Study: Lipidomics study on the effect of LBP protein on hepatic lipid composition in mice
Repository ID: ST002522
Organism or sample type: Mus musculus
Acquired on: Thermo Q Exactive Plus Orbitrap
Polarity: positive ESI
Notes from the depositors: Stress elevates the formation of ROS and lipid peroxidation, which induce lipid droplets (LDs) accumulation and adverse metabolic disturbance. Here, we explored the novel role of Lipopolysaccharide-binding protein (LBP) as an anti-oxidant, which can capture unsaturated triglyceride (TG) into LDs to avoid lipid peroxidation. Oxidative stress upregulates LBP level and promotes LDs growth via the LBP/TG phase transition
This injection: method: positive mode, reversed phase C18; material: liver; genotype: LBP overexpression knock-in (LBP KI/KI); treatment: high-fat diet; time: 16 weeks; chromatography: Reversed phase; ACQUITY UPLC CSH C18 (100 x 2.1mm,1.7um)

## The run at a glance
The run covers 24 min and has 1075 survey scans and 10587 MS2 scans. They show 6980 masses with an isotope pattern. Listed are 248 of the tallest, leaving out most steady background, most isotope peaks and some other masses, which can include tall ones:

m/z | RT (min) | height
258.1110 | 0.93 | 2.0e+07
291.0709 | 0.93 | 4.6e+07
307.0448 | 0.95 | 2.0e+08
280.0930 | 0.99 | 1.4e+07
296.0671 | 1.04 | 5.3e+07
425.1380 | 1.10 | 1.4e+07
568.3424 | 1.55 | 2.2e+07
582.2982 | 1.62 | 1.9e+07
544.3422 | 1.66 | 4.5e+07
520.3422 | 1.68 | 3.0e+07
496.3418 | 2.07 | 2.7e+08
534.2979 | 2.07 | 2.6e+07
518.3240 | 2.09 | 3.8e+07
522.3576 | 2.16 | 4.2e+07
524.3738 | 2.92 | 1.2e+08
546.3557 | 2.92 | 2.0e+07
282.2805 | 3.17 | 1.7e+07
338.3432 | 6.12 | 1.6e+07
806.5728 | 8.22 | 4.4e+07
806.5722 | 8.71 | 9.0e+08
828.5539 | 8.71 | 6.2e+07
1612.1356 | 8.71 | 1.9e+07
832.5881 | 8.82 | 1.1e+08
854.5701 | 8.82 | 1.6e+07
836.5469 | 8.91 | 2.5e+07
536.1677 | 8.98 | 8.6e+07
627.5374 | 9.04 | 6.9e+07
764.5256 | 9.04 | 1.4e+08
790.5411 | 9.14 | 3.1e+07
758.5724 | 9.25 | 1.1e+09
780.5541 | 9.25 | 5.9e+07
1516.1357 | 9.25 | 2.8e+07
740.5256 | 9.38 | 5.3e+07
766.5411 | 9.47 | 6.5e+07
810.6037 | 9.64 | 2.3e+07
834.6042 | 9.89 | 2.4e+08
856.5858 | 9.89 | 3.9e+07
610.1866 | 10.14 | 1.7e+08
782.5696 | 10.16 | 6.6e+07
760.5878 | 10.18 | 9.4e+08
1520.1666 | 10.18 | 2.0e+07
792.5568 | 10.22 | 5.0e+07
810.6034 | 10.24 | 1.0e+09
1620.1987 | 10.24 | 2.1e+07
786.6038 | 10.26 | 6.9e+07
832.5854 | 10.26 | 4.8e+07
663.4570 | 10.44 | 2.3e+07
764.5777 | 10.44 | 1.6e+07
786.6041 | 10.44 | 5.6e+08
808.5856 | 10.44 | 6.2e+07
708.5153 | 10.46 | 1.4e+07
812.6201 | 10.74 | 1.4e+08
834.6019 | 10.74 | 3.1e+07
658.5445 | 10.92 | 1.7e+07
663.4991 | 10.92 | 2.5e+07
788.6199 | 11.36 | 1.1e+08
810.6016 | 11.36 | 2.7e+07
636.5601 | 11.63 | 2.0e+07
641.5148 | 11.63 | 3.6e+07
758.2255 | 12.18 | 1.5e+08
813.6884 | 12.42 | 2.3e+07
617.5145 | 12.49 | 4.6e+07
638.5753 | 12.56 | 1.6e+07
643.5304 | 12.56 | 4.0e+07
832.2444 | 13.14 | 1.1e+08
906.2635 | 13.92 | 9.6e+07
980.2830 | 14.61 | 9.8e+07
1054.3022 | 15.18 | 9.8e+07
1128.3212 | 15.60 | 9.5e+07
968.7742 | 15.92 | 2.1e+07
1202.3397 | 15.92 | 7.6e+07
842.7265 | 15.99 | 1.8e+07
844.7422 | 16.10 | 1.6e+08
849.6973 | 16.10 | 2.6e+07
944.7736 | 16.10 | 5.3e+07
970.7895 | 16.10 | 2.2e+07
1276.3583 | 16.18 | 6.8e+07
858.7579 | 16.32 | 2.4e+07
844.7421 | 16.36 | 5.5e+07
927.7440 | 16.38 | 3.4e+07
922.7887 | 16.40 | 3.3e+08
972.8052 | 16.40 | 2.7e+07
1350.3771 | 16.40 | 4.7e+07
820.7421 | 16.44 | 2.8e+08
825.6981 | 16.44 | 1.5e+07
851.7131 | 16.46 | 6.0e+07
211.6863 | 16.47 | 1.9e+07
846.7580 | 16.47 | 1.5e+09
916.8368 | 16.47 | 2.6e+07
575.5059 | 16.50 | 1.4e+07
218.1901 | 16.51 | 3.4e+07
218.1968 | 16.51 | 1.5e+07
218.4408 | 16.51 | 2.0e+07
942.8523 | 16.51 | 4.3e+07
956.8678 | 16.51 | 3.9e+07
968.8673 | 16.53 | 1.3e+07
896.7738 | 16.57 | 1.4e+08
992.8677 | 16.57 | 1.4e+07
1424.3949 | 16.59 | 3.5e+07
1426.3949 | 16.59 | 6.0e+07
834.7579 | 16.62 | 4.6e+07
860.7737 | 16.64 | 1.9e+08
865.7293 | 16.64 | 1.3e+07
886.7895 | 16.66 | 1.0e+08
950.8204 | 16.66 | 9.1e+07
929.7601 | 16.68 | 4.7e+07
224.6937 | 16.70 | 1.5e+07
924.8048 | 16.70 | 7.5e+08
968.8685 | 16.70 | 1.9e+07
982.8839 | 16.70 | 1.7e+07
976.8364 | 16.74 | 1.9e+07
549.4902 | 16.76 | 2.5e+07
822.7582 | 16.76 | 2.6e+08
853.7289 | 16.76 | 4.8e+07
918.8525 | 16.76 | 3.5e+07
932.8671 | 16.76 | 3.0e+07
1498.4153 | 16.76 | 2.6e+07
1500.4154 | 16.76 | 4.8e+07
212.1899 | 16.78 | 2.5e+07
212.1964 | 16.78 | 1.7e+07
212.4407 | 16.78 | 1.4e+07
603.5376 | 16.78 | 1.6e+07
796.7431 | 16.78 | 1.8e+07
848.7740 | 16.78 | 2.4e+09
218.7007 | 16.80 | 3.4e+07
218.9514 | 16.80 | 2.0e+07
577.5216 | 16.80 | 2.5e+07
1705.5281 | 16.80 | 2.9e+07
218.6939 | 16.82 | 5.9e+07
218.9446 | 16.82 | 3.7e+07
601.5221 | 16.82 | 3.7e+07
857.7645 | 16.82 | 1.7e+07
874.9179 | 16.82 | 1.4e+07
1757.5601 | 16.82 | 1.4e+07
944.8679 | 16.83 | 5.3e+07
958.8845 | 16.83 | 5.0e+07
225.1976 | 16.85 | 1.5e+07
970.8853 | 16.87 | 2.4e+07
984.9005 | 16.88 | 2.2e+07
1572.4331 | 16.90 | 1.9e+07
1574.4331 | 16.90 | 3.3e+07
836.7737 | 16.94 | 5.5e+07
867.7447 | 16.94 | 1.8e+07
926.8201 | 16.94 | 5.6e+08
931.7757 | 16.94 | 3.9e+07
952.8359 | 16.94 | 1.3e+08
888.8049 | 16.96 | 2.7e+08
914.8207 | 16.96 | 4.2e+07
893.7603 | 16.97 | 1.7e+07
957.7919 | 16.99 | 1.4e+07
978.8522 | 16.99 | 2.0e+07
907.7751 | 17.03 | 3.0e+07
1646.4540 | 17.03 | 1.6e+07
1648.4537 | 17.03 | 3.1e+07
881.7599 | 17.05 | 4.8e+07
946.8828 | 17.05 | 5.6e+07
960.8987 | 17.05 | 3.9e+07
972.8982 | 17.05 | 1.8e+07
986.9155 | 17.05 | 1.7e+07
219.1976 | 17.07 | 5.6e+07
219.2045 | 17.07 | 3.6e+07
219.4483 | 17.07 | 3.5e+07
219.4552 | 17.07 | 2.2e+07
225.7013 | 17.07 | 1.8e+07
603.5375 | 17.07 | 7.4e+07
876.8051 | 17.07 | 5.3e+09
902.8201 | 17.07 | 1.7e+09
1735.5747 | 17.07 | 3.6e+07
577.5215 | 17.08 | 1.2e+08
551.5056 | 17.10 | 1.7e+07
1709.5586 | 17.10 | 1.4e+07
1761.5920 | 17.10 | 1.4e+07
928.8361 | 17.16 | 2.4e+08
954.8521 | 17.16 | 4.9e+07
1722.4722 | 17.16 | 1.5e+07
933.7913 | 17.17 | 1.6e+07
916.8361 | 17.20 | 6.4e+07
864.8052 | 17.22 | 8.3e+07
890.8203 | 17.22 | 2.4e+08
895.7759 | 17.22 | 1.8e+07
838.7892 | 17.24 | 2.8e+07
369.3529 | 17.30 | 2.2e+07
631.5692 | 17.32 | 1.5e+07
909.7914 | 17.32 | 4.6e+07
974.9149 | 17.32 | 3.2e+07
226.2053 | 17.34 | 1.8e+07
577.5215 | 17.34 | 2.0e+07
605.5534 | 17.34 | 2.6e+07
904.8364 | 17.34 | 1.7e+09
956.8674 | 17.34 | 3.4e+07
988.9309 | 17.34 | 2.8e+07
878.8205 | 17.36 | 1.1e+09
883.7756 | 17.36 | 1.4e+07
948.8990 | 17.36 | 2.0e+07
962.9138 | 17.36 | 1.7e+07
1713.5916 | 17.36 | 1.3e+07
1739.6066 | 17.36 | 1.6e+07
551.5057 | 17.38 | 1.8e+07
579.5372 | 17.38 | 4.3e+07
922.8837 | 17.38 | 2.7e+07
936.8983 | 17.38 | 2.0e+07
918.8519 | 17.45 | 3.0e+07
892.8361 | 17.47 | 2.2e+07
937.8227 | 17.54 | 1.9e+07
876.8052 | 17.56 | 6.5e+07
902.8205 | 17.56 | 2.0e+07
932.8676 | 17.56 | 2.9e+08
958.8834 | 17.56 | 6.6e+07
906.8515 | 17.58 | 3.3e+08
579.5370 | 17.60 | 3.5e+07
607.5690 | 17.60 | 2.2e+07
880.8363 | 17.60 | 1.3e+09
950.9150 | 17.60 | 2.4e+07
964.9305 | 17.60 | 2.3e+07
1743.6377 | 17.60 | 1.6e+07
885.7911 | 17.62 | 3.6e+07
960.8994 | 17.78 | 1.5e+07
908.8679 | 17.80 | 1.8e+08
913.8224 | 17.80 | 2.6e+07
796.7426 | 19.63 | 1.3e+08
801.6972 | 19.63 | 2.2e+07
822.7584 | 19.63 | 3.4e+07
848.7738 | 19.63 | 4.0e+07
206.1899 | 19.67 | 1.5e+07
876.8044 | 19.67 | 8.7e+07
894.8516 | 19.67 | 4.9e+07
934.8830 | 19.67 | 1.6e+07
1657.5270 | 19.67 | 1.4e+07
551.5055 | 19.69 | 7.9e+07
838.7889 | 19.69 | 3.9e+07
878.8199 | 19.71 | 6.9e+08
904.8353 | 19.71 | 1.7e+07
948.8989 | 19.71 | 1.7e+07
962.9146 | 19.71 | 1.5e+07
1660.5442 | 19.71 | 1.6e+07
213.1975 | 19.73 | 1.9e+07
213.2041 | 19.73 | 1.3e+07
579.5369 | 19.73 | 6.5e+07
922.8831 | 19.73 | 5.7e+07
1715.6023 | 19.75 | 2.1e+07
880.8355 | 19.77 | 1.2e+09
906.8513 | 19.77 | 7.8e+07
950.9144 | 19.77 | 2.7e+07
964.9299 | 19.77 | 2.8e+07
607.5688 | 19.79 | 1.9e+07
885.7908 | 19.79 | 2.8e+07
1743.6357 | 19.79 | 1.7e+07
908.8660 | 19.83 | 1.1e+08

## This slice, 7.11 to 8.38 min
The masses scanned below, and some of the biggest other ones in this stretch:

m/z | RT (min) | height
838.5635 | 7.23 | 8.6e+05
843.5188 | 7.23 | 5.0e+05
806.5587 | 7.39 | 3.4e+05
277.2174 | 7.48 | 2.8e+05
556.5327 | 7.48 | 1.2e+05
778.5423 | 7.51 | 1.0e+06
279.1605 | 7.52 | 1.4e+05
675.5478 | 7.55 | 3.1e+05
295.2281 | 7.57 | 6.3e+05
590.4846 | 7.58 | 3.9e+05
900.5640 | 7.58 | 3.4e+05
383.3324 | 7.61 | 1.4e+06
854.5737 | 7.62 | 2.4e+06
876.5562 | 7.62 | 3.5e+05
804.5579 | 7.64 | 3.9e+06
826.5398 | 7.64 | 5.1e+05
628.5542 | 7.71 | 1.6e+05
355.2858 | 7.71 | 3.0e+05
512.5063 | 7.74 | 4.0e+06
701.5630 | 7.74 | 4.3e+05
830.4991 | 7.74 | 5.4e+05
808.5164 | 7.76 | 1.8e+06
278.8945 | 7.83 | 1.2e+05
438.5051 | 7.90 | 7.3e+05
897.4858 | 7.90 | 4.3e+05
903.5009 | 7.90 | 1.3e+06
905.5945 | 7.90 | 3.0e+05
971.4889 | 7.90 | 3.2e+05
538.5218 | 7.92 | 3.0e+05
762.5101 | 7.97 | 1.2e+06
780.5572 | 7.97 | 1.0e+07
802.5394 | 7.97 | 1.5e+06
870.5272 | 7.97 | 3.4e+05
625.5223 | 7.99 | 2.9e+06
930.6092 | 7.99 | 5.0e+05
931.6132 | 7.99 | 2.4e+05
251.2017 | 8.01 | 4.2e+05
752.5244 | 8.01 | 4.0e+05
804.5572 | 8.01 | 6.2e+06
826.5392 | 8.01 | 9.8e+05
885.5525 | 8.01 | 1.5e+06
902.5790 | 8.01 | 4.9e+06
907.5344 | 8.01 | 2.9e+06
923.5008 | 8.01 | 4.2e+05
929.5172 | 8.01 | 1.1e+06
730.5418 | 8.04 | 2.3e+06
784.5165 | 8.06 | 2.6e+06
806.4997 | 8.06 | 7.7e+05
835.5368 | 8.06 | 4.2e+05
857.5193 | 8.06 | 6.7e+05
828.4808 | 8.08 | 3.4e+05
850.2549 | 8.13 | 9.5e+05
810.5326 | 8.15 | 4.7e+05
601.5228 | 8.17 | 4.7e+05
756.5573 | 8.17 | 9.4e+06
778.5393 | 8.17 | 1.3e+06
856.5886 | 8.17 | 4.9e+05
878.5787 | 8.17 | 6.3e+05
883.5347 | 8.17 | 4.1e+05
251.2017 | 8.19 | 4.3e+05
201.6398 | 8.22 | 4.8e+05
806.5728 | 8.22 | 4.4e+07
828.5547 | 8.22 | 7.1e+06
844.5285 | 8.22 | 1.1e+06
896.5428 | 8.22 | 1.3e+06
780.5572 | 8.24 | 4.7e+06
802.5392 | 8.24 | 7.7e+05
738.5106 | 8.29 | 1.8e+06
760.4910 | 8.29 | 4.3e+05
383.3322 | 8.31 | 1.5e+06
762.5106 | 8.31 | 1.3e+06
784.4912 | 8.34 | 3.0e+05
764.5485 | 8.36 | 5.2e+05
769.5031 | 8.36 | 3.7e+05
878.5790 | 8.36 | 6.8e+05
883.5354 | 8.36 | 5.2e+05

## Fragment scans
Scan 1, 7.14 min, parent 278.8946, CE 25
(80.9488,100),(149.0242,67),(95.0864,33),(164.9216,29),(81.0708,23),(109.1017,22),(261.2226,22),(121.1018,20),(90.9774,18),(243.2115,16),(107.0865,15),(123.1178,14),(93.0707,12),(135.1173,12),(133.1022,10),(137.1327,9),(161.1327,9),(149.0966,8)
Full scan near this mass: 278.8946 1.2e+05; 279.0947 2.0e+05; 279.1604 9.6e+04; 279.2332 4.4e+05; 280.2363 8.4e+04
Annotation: Unassigned. The spectrum may be mixed.

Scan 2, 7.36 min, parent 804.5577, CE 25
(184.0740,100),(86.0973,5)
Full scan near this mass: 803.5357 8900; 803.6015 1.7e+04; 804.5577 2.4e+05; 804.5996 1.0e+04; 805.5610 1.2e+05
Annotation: Lipid PC 38:7 (C46H78NO8P, [M+H]+); chains and positions are not fixed.
Assigned peaks: 86.0973 = C5H12N+; 184.0740 = C5H15NO4P+

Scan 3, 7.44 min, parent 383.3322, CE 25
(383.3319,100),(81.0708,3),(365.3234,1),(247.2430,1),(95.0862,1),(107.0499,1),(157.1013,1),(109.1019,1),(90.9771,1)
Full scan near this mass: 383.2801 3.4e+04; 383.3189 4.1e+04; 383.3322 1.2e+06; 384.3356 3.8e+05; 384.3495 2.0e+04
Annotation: The ion is C27H43O+. Class: Steroids and steroid derivatives.
Assigned peaks: 81.0708 = C6H9+; 95.0862 = C7H11+; 107.0499 = C7H7O+; 109.1019 = C8H13+; 365.3234 = C27H41+ loss of H2O; 383.3319 = precursor

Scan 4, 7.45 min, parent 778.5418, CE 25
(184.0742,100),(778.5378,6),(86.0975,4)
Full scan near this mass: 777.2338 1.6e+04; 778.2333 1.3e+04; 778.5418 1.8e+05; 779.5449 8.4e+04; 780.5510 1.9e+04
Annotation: Likely formula C44H76NO8P ([M+H]+, ion C44H77NO8P+). Class: Glycerophospholipids.
Assigned peaks: 86.0975 = C5H12N+; 184.0742 = C5H15NO4P+; 778.5378 = precursor

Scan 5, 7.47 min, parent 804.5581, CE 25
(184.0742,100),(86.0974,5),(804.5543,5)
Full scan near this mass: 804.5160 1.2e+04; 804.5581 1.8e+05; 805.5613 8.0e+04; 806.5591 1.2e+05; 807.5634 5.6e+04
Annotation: PC 38:7, C46H78NO8P, [M+H]+; phosphatidylcholine by its class-specific fragments.
Assigned peaks: 86.0974 = C5H12N+; 184.0742 = C5H15NO4P+; 804.5543 = precursor

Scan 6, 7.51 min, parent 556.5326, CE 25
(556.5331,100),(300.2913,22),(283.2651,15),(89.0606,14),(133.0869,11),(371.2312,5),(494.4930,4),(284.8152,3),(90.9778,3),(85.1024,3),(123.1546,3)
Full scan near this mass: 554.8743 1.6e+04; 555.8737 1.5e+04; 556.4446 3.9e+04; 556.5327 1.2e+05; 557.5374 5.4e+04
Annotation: Best ion formula, uncertain: C34H70NO4+. This scan alone may not settle the call.
Assigned peaks: 85.1024 = C6H13+; 283.2651 = C18H35O2+; 300.2913 = C18H38NO2+; 556.5331 = precursor

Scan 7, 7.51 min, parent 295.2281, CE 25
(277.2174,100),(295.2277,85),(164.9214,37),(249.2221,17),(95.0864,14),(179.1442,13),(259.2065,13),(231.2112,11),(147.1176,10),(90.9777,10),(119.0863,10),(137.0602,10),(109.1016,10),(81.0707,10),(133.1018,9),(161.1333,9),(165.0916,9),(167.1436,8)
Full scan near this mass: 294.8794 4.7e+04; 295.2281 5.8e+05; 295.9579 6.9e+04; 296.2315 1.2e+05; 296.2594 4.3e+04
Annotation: The ion is C18H31O3+.
Assigned peaks: 81.0707 = C6H9+; 95.0864 = C7H11+; 109.1016 = C8H13+; 119.0863 = C9H11+; 133.1018 = C10H13+; 137.0602 = C8H9O2+; 147.1176 = C11H15+; 161.1333 = C12H17+; 165.0916 = C10H13O2+; 167.1436 = C11H19O+; 179.1442 = C12H19O+; 277.2174 = C18H29O2+ loss of H2O; 295.2277 = precursor

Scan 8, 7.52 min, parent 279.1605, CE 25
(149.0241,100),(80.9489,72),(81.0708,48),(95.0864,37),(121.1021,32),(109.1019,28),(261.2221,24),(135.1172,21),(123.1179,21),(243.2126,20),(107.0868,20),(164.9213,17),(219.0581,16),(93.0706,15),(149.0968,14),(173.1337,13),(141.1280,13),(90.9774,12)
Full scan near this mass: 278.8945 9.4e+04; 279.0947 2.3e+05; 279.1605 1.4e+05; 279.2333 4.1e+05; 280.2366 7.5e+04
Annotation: Likely formula C16H22O4 ([M+H]+, ion C16H23O4+).
Candidates for C16H22O4 [M+H]+, with the chance of each: 0.14 Dibutyl phthalate, CCCCOC(=O)c1ccccc1C(=O)OCCCC; 0.05 bis(prop-1-ynyl) decanedioate, CC#COC(=O)CCCCCCCCC(=O)OC#CC; 0.81 not listed
Assigned peaks: 81.0708 = C6H9+; 93.0706 = C7H9+; 95.0864 = C7H11+; 107.0868 = C8H11+; 109.1019 = C8H13+; 121.1021 = C9H13+; 123.1179 = C9H15+; 135.1172 = C10H15+; 141.1280 = C9H17O+; 149.0241 = C8H5O3+; 149.0968 = C10H13O+; 173.1337 = C13H17+

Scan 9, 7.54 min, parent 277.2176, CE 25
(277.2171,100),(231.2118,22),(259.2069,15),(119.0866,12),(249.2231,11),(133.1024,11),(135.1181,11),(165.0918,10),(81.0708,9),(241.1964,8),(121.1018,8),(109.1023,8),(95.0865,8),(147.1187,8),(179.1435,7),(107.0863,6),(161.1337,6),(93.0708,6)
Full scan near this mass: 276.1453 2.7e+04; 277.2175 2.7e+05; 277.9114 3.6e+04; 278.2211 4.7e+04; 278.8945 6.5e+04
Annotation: The ion is C18H29O2+.
Assigned peaks: 81.0708 = C6H9+; 93.0708 = C7H9+; 95.0865 = C7H11+; 107.0863 = C8H11+; 109.1023 = C8H13+; 119.0866 = C9H11+; 121.1018 = C9H13+; 133.1024 = C10H13+; 135.1181 = C10H15+; 147.1187 = C11H15+; 161.1337 = C12H17+; 165.0918 = C10H13O2+; 231.2118 = C17H27+ loss of CH2O2; 241.1964 = C18H25+ loss of 2 H2O; 249.2231 = C17H29O+ loss of CO; 259.2069 = C18H27O+ loss of H2O; 277.2171 = precursor

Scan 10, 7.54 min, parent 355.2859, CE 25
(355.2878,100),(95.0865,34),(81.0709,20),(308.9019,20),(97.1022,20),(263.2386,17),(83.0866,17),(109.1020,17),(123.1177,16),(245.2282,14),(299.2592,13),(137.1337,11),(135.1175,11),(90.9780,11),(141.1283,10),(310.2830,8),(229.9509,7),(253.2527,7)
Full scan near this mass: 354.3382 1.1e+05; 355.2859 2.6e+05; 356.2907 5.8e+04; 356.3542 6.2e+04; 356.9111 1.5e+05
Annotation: The ion is C21H39O4+. Possibly formed in the source.
Assigned peaks: 81.0709 = C6H9+; 83.0866 = C6H11+; 95.0865 = C7H11+; 97.1022 = C7H13+; 109.1020 = C8H13+; 123.1177 = C9H15+; 135.1175 = C10H15+; 137.1337 = C10H17+; 141.1283 = C9H17O+; 245.2282 = C18H29+; 263.2386 = C18H31O+ loss of C3H8O3; 355.2878 = precursor

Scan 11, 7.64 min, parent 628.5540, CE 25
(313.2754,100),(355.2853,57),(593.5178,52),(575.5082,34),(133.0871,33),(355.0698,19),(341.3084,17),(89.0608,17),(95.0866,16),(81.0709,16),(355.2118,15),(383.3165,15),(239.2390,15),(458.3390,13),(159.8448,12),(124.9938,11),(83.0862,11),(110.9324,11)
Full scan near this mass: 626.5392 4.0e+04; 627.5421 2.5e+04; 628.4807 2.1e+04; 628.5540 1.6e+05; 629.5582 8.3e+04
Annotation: Likely formula C37H70O6 ([M+NH4]+, ion C37H74NO6+). Class: Glycerolipids.
Assigned peaks: 81.0709 = C6H9+; 83.0862 = C6H11+; 95.0866 = C7H11+; 239.2390 = C16H31O+; 313.2754 = C19H37O3+; 341.3084 = C21H41O3+; 575.5082 = C37H67O4+ loss of 2 H2O + NH3; 593.5178 = C37H69O5+ loss of H2O + NH3

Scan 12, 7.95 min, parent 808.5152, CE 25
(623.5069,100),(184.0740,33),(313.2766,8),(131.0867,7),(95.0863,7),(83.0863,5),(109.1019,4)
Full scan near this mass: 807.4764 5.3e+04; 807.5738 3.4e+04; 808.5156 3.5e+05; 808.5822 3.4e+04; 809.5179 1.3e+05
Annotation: PS 38:6, C44H74NO10P, [M+H]+; phosphatidylserine by its class-specific fragments.
Assigned peaks: 83.0863 = C6H11+; 95.0863 = C7H11+; 109.1019 = C8H13+; 131.0867 = C10H11+; 313.2766 = C19H37O3+

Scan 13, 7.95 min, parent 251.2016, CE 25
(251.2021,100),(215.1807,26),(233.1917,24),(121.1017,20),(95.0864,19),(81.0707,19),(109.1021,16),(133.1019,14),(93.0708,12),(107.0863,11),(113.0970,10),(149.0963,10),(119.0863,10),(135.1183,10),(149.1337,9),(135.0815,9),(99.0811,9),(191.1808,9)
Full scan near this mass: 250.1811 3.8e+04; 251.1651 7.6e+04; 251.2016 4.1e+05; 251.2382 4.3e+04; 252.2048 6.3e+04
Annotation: The ion is C16H27O2+.
Assigned peaks: 81.0707 = C6H9+; 93.0708 = C7H9+; 95.0864 = C7H11+; 99.0811 = C6H11O+; 107.0863 = C8H11+; 109.1021 = C8H13+; 113.0970 = C7H13O+; 119.0863 = C9H11+; 121.1017 = C9H13+; 133.1019 = C10H13+; 135.0815 = C9H11O+; 135.1183 = C10H15+; 149.0963 = C10H13O+; 149.1337 = C11H17+; 191.1808 = C14H23+ loss of C2H4O2; 215.1807 = C16H23+ loss of 2 H2O; 233.1917 = C16H25O+ loss of H2O; 251.2021 = precursor

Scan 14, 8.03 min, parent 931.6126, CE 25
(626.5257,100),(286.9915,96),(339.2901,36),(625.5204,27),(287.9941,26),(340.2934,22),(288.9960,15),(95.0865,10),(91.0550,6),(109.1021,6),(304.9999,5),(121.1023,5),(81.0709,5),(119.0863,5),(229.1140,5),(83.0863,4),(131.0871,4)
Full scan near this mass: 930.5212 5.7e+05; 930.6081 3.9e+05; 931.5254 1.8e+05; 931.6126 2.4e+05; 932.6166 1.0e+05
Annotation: By mass alone: 121.1023 C9H13+, 109.1021 C8H13+, 95.0865 C7H11+, 91.0550 C7H7+, 81.0709 C6H9+.

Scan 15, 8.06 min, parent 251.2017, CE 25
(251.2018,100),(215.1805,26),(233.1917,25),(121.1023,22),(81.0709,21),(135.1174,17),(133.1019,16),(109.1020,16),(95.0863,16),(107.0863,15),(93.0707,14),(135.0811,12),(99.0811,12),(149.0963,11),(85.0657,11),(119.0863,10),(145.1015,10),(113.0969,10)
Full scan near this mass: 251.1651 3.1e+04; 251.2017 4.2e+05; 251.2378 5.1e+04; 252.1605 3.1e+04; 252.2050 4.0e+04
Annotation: The ion is C16H27O2+.
Assigned peaks: 81.0709 = C6H9+; 85.0657 = C5H9O+; 93.0707 = C7H9+; 95.0863 = C7H11+; 99.0811 = C6H11O+; 107.0863 = C8H11+; 109.1020 = C8H13+; 113.0969 = C7H13O+; 119.0863 = C9H11+; 121.1023 = C9H13+; 133.1019 = C10H13+; 135.0811 = C9H11O+; 135.1174 = C10H15+; 215.1805 = C16H23+ loss of 2 H2O; 233.1917 = C16H25O+ loss of H2O; 251.2018 = precursor

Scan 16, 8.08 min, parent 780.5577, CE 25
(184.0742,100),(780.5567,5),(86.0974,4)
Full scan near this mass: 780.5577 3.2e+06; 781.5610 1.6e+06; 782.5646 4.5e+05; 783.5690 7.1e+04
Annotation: Likely formula C44H78NO8P ([M+H]+, ion C44H79NO8P+). Class: Glycerophospholipids.
Assigned peaks: 86.0974 = C5H12N+; 184.0742 = C5H15NO4P+; 780.5567 = precursor

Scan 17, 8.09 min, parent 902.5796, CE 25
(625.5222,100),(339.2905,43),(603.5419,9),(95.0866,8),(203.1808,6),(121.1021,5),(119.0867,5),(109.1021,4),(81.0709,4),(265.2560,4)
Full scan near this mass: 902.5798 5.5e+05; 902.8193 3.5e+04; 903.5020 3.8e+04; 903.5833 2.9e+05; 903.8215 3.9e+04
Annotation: [M+NH4]+ of PI 38:5, C47H81O13P (rule-based lipid annotation). Sum composition; the individual chains are not resolved.
Assigned peaks: 81.0709 = C6H9+; 95.0866 = C7H11+; 109.1021 = C8H13+; 119.0867 = C9H11+; 121.1021 = C9H13+; 203.1808 = C15H23+

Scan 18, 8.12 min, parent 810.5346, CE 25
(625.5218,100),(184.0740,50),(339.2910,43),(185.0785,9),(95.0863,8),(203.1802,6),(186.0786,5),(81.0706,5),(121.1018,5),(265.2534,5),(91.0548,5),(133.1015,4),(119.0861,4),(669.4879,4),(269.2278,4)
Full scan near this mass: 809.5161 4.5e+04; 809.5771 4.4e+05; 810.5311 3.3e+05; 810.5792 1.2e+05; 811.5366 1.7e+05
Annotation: Fragments are those of a phosphatidylserine. Mass fits PS 38:5, C44H76NO10P, as [M+H]+.
Assigned peaks: 81.0706 = C6H9+; 91.0548 = C7H7+; 95.0863 = C7H11+; 119.0861 = C9H11+; 121.1018 = C9H13+; 133.1015 = C10H13+; 203.1802 = C15H23+; 269.2278 = C20H29+; 339.2910 = C21H39O3+

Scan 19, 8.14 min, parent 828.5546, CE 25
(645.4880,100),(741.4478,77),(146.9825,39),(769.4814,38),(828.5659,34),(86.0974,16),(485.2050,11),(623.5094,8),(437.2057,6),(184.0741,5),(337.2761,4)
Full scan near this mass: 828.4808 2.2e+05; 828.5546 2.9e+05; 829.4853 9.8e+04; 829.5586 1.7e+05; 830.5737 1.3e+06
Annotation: Likely formula C46H80NO8P ([M+Na]+, ion C46H80NNaO8P+). Class: Glycerophospholipids.
Assigned peaks: 86.0974 = C5H12N+; 146.9825 = C2H5NaO4P+; 337.2761 = C21H37O3+; 623.5094 = C41H67O4+; 769.4814 = C43H71NaO8P+ loss of C3H9N; 828.5659 = precursor

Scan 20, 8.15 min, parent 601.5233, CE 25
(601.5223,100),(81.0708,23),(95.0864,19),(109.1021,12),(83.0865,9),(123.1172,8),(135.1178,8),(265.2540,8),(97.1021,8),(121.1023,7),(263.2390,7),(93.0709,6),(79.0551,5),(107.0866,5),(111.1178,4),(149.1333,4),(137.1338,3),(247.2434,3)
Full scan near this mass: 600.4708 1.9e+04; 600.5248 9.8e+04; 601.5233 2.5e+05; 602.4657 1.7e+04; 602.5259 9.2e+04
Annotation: Likely formula C39H70O5 ([M+H-H2O]+, ion C39H69O4+). Class: Glycerolipids.
Assigned peaks: 79.0551 = C6H7+; 81.0708 = C6H9+; 83.0865 = C6H11+; 93.0709 = C7H9+; 95.0864 = C7H11+; 97.1021 = C7H13+; 107.0866 = C8H11+; 109.1021 = C8H13+; 111.1178 = C8H15+; 121.1023 = C9H13+; 123.1172 = C9H15+; 135.1178 = C10H15+; 137.1338 = C10H17+; 149.1333 = C11H17+; 247.2434 = C18H31+; 263.2390 = C18H31O+; 265.2540 = C18H33O+; 601.5223 = precursor

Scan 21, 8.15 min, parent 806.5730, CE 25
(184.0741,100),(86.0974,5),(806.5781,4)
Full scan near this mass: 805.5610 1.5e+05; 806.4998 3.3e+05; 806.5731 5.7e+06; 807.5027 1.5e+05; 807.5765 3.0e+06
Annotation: Elutes with scan 19, and together they fit one molecule, C46H80NO8P, as [M+Na]+ there and [M+H]+ here. Lipid PC 38:6 (C46H80NO8P, [M+H]+); chains and positions are not fixed.
Assigned peaks: 86.0974 = C5H12N+; 184.0741 = C5H15NO4P+; 806.5781 = precursor

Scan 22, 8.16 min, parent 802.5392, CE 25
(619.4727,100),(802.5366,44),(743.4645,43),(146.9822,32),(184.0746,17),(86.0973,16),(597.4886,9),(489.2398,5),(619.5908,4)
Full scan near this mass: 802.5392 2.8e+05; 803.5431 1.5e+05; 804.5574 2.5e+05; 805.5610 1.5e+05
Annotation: Likely formula C44H78NO8P ([M+Na]+, ion C44H78NNaO8P+). Class: Glycerophospholipids.
Assigned peaks: 86.0973 = C5H12N+; 146.9822 = C2H5NaO4P+; 489.2398 = C25H39NaO6P+; 802.5366 = precursor

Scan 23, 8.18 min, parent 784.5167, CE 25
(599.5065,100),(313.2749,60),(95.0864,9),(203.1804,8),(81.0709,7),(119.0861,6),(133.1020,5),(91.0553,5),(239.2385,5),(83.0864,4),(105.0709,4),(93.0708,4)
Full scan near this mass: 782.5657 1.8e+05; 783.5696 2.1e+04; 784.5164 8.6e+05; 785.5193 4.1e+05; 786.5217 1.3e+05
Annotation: Lipid: PS 36:4 (C42H74NO10P, [M+H]+).
Assigned peaks: 81.0709 = C6H9+; 83.0864 = C6H11+; 91.0553 = C7H7+; 93.0708 = C7H9+; 95.0864 = C7H11+; 105.0709 = C8H9+; 119.0861 = C9H11+; 133.1020 = C10H13+; 203.1804 = C15H23+; 239.2385 = C16H31O+; 599.5065 = C39H67O4+

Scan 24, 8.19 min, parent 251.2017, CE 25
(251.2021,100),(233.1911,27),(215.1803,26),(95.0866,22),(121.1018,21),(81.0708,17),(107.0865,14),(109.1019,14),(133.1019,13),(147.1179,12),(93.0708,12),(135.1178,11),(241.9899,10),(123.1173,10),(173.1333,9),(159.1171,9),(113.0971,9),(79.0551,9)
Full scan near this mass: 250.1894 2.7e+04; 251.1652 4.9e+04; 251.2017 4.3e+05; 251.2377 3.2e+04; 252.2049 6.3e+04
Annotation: The ion is C16H27O2+.
Assigned peaks: 79.0551 = C6H7+; 81.0708 = C6H9+; 93.0708 = C7H9+; 95.0866 = C7H11+; 107.0865 = C8H11+; 109.1019 = C8H13+; 113.0971 = C7H13O+; 121.1018 = C9H13+; 123.1173 = C9H15+; 133.1019 = C10H13+; 135.1178 = C10H15+; 147.1179 = C11H15+; 173.1333 = C13H17+; 215.1803 = C16H23+ loss of 2 H2O; 233.1911 = C16H25O+ loss of H2O; 251.2021 = precursor

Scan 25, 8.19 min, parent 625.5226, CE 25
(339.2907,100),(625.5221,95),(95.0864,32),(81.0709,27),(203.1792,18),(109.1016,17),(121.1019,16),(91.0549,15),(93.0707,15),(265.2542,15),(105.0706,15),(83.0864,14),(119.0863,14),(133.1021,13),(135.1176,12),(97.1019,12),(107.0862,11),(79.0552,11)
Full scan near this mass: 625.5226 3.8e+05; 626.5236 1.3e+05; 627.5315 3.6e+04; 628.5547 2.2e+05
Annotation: Appears at about the same time as scan 17, whose fragments include this mass, so it may be a piece broken off in the ion source. From this scan alone: The ion is C41H69O4+. Class: Glycerolipids.
Assigned peaks: 79.0552 = C6H7+; 81.0709 = C6H9+; 83.0864 = C6H11+; 91.0549 = C7H7+; 93.0707 = C7H9+; 95.0864 = C7H11+; 97.1019 = C7H13+; 105.0706 = C8H9+; 107.0862 = C8H11+; 109.1016 = C8H13+; 119.0863 = C9H11+; 121.1019 = C9H13+; 133.1021 = C10H13+; 135.1176 = C10H15+; 265.2542 = C18H33O+; 339.2907 = C21H39O3+; 625.5221 = precursor

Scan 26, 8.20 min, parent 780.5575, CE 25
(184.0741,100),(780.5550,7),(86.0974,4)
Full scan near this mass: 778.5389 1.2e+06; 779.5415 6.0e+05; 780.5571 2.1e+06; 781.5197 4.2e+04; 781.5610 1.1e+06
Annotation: Elutes with scan 22, and together they fit one molecule, C44H78NO8P, as [M+Na]+ there and [M+H]+ here. phosphatidylcholine; PC 36:5; C44H78NO8P; [M+H]+. Sum composition; the individual chains are not resolved.
Assigned peaks: 86.0974 = C5H12N+; 184.0741 = C5H15NO4P+; 780.5550 = precursor

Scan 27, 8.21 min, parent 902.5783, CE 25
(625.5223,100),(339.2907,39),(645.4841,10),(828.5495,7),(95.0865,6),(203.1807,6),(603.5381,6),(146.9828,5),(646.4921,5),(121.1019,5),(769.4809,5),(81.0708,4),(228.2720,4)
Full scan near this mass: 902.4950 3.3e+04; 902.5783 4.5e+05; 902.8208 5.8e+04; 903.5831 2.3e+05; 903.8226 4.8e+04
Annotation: Likely formula C47H81O13P ([M+NH4]+, ion C47H85NO13P+). Class: Glycerophospholipids.
Assigned peaks: 81.0708 = C6H9+; 95.0865 = C7H11+; 121.1019 = C9H13+; 203.1807 = C15H23+; 339.2907 = C21H39O3+; 603.5381 = C39H71O4+; 646.4921 = C35H68NO9+

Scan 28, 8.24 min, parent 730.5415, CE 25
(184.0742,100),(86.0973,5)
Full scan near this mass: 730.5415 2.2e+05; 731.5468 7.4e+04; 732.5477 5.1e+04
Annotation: PC 32:2, C40H76NO8P, [M+H]+; phosphatidylcholine by its class-specific fragments.
Assigned peaks: 86.0973 = C5H12N+; 184.0742 = C5H15NO4P+

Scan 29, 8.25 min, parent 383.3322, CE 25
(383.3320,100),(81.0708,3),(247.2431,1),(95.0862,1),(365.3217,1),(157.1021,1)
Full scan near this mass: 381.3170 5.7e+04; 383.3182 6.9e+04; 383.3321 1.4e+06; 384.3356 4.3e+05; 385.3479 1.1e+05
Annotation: The ion is C27H43O+. Class: Steroids and steroid derivatives.
Assigned peaks: 81.0708 = C6H9+; 95.0862 = C7H11+; 157.1021 = C12H13+; 247.2431 = C18H31+; 383.3320 = precursor

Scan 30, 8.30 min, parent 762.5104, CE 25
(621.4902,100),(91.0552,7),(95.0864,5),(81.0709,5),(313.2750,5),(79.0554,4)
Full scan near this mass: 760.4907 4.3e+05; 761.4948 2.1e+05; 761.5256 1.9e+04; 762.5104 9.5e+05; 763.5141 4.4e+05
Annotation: Fragments are those of a phosphatidylethanolamine. Mass fits PE 38:7, C43H72NO8P, as [M+H]+.
Assigned peaks: 79.0554 = C6H7+; 81.0709 = C6H9+; 91.0552 = C7H7+; 95.0864 = C7H11+; 313.2750 = C19H37O3+

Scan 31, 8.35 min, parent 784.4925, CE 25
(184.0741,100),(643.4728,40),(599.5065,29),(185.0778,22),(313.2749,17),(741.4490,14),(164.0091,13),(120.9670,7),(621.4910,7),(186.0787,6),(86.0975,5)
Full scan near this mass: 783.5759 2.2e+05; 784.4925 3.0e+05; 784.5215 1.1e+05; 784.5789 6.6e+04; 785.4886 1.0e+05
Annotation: Appears at about the same time as scan 30, and together they fit one molecule, C43H72NO8P, as [M+H]+ there and [M+Na]+ here. So this ion is probably C43H72NNaO8P+.
Assigned peaks: 86.0975 = C5H12N+; 164.0091 = C2H8NNaO4P+

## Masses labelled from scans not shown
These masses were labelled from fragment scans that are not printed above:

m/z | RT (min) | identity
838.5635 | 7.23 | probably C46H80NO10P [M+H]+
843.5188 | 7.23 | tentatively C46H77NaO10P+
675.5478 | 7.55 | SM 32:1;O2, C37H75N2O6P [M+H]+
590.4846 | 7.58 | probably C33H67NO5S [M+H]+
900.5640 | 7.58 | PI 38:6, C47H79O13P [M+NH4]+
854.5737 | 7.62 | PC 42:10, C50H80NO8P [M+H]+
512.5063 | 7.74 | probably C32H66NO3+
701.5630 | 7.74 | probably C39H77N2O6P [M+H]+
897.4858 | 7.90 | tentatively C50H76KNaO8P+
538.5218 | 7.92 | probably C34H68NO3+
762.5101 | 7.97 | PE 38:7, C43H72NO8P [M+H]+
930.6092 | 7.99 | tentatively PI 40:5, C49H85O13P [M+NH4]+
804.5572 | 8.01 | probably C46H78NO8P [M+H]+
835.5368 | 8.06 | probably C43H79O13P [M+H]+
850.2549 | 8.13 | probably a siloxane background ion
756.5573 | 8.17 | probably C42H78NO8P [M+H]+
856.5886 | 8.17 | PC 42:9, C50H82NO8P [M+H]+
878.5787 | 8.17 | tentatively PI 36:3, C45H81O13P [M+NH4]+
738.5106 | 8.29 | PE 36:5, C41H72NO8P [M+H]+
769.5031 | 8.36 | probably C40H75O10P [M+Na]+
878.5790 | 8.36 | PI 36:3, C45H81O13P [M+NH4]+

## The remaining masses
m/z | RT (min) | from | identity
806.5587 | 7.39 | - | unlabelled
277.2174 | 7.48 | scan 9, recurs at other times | C18H29O2+ (perhaps background, or a peak's tail)
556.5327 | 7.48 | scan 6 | tentatively C34H70NO4+
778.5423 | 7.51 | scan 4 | probably C44H76NO8P [M+H]+
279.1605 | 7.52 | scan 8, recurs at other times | probably C16H22O4 [M+H]+ (perhaps background, or a peak's tail)
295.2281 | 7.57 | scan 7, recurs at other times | C18H31O3+ (perhaps background, or a peak's tail)
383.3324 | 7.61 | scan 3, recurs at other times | C27H43O+ (perhaps background, or a peak's tail)
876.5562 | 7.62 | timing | probably [M+Na]+ of the molecule that gives 854.5737 (PC 42:10)
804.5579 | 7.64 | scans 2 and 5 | PC 38:7, C46H78NO8P [M+H]+
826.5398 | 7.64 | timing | probably [M+Na]+ of the molecule that gives 804.5579 (PC 38:7)
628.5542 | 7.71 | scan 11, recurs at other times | probably C37H70O6 [M+NH4]+ (perhaps background, or a peak's tail)
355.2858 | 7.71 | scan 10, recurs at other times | C21H39O4+ (perhaps background, or a peak's tail)
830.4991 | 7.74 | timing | probably [M+Na]+ of the molecule that gives 808.5164 (PS 38:6)
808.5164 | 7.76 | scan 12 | PS 38:6, C44H74NO10P [M+H]+
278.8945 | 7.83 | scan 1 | unlabelled
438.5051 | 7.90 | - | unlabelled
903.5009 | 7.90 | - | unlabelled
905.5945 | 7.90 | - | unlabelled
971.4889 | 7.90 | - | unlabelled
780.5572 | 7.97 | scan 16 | probably C44H78NO8P [M+H]+
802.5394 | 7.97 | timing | probably [M+Na]+ of the molecule that gives 780.5572 (C44H78NO8P)
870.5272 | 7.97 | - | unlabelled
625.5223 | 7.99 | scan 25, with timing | C41H69O4+, probably an in-source fragment of the molecule that gives 902.5790 (PI 38:5)
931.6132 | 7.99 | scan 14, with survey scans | probably an isotope peak of 930.6092
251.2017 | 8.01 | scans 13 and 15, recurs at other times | C16H27O2+ (perhaps background, or a peak's tail)
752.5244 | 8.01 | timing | probably [M+Na]+ of the molecule that gives 730.5418 (PC 32:2)
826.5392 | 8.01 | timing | probably [M+Na]+ of the molecule that gives 804.5572 (C46H78NO8P)
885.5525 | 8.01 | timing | probably [M+H]+ of the molecule that gives 902.5790 (PI 38:5)
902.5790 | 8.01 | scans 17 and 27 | PI 38:5, C47H81O13P [M+NH4]+
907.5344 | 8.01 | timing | probably [M+Na]+ of the molecule that gives 902.5790 (PI 38:5)
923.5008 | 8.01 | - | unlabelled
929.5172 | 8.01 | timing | probably [M+2Na-H]+ of the molecule that gives 902.5790 (PI 38:5)
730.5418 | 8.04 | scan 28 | PC 32:2, C40H76NO8P [M+H]+
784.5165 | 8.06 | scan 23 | PS 36:4, C42H74NO10P [M+H]+
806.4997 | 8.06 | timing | probably [M+Na]+ of the molecule that gives 784.5165 (PS 36:4)
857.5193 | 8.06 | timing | probably [M+Na]+ of the molecule that gives 835.5368 (C43H79O13P)
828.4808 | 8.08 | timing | probably [M+2Na-H]+ of the molecule that gives 784.5165 (PS 36:4)
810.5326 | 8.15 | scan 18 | PS 38:5, C44H76NO10P [M+H]+
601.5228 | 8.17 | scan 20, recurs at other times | probably C39H70O5 [M+H-H2O]+ (perhaps background, or a peak's tail)
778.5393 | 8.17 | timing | probably [M+Na]+ of the molecule that gives 756.5573 (C42H78NO8P)
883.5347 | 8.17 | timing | probably [M+Na]+ of the molecule that gives 878.5787 (tentatively PI 36:3)
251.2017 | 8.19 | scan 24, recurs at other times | C16H27O2+ (perhaps background, or a peak's tail)
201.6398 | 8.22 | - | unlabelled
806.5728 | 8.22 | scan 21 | PC 38:6, C46H80NO8P [M+H]+
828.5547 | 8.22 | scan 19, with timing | probably [M+Na]+ of the molecule that gives 806.5728 (PC 38:6)
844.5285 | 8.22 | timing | probably [M+K]+ of the molecule that gives 806.5728 (PC 38:6)
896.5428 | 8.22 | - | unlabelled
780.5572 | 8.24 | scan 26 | PC 36:5, C44H78NO8P [M+H]+
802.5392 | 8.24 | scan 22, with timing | probably [M+Na]+ of the molecule that gives 780.5572 (PC 36:5)
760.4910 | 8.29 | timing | probably [M+Na]+ of the molecule that gives 738.5106 (PE 36:5)
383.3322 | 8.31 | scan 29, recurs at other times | C27H43O+ (perhaps background, or a peak's tail)
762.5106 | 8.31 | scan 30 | PE 38:7, C43H72NO8P [M+H]+
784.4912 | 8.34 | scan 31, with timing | probably [M+Na]+ of the molecule that gives 762.5106 (PE 38:7)
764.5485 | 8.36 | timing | probably [M+NH4]+ of the molecule that gives 769.5031 (C40H75O10P)
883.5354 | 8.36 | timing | probably [M+Na]+ of the molecule that gives 878.5790 (PI 36:3)

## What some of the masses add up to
- At 7.62 min, 2 masses probably come from one molecule, PC 42:10 (C50H80NO8P): 854.5737 [M+H]+ and 876.5562 [M+Na]+.
- At 7.64 min, 2 masses probably come from one molecule, PC 38:7 (C46H78NO8P): 804.5579 [M+H]+ and 826.5398 [M+Na]+.
- At 7.76 min, 2 masses probably come from one molecule, PS 38:6 (C44H74NO10P): 808.5164 [M+H]+ and 830.4991 [M+Na]+.
- At 7.97 min, 2 masses probably come from one molecule, C44H78NO8P: 780.5572 [M+H]+ and 802.5394 [M+Na]+.
- At 8.01 min, 5 masses probably come from one molecule, PI 38:5 (C47H81O13P): 902.5790 [M+NH4]+, 885.5525 [M+H]+, 907.5344 [M+Na]+, 929.5172 [M+2Na-H]+ and 625.5223 fragment.
- At 8.01 min, 2 masses probably come from one molecule, C46H78NO8P: 804.5572 [M+H]+ and 826.5392 [M+Na]+.
- At 8.04 min, 2 masses probably come from one molecule, PC 32:2 (C40H76NO8P): 730.5418 [M+H]+ and 752.5244 [M+Na]+.
- At 8.06 min, 3 masses probably come from one molecule, PS 36:4 (C42H74NO10P): 784.5165 [M+H]+, 806.4997 [M+Na]+ and 828.4808 [M+2Na-H]+.
- At 8.06 min, 2 masses probably come from one molecule, C43H79O13P: 835.5368 [M+H]+ and 857.5193 [M+Na]+.
- At 8.17 min, 2 masses probably come from one molecule, tentatively PI 36:3 (C45H81O13P): 878.5787 [M+NH4]+ and 883.5347 [M+Na]+.
- At 8.17 min, 2 masses probably come from one molecule, C42H78NO8P: 756.5573 [M+H]+ and 778.5393 [M+Na]+.
- At 8.22 min, 3 masses probably come from one molecule, PC 38:6 (C46H80NO8P): 806.5728 [M+H]+, 828.5547 [M+Na]+ and 844.5285 [M+K]+.
- At 8.24 min, 2 masses probably come from one molecule, PC 36:5 (C44H78NO8P): 780.5572 [M+H]+ and 802.5392 [M+Na]+.
- At 8.29 min, 2 masses probably come from one molecule, PE 36:5 (C41H72NO8P): 738.5106 [M+H]+ and 760.4910 [M+Na]+.
- At 8.31 min, 2 masses probably come from one molecule, PE 38:7 (C43H72NO8P): 762.5106 [M+H]+ and 784.4912 [M+Na]+.
- At 8.36 min, 2 masses probably come from one molecule, PI 36:3 (C45H81O13P): 878.5790 [M+NH4]+ and 883.5354 [M+Na]+.
- At 8.36 min, 2 masses probably come from one molecule, C40H75O10P: 769.5031 [M+Na]+ and 764.5485 [M+NH4]+.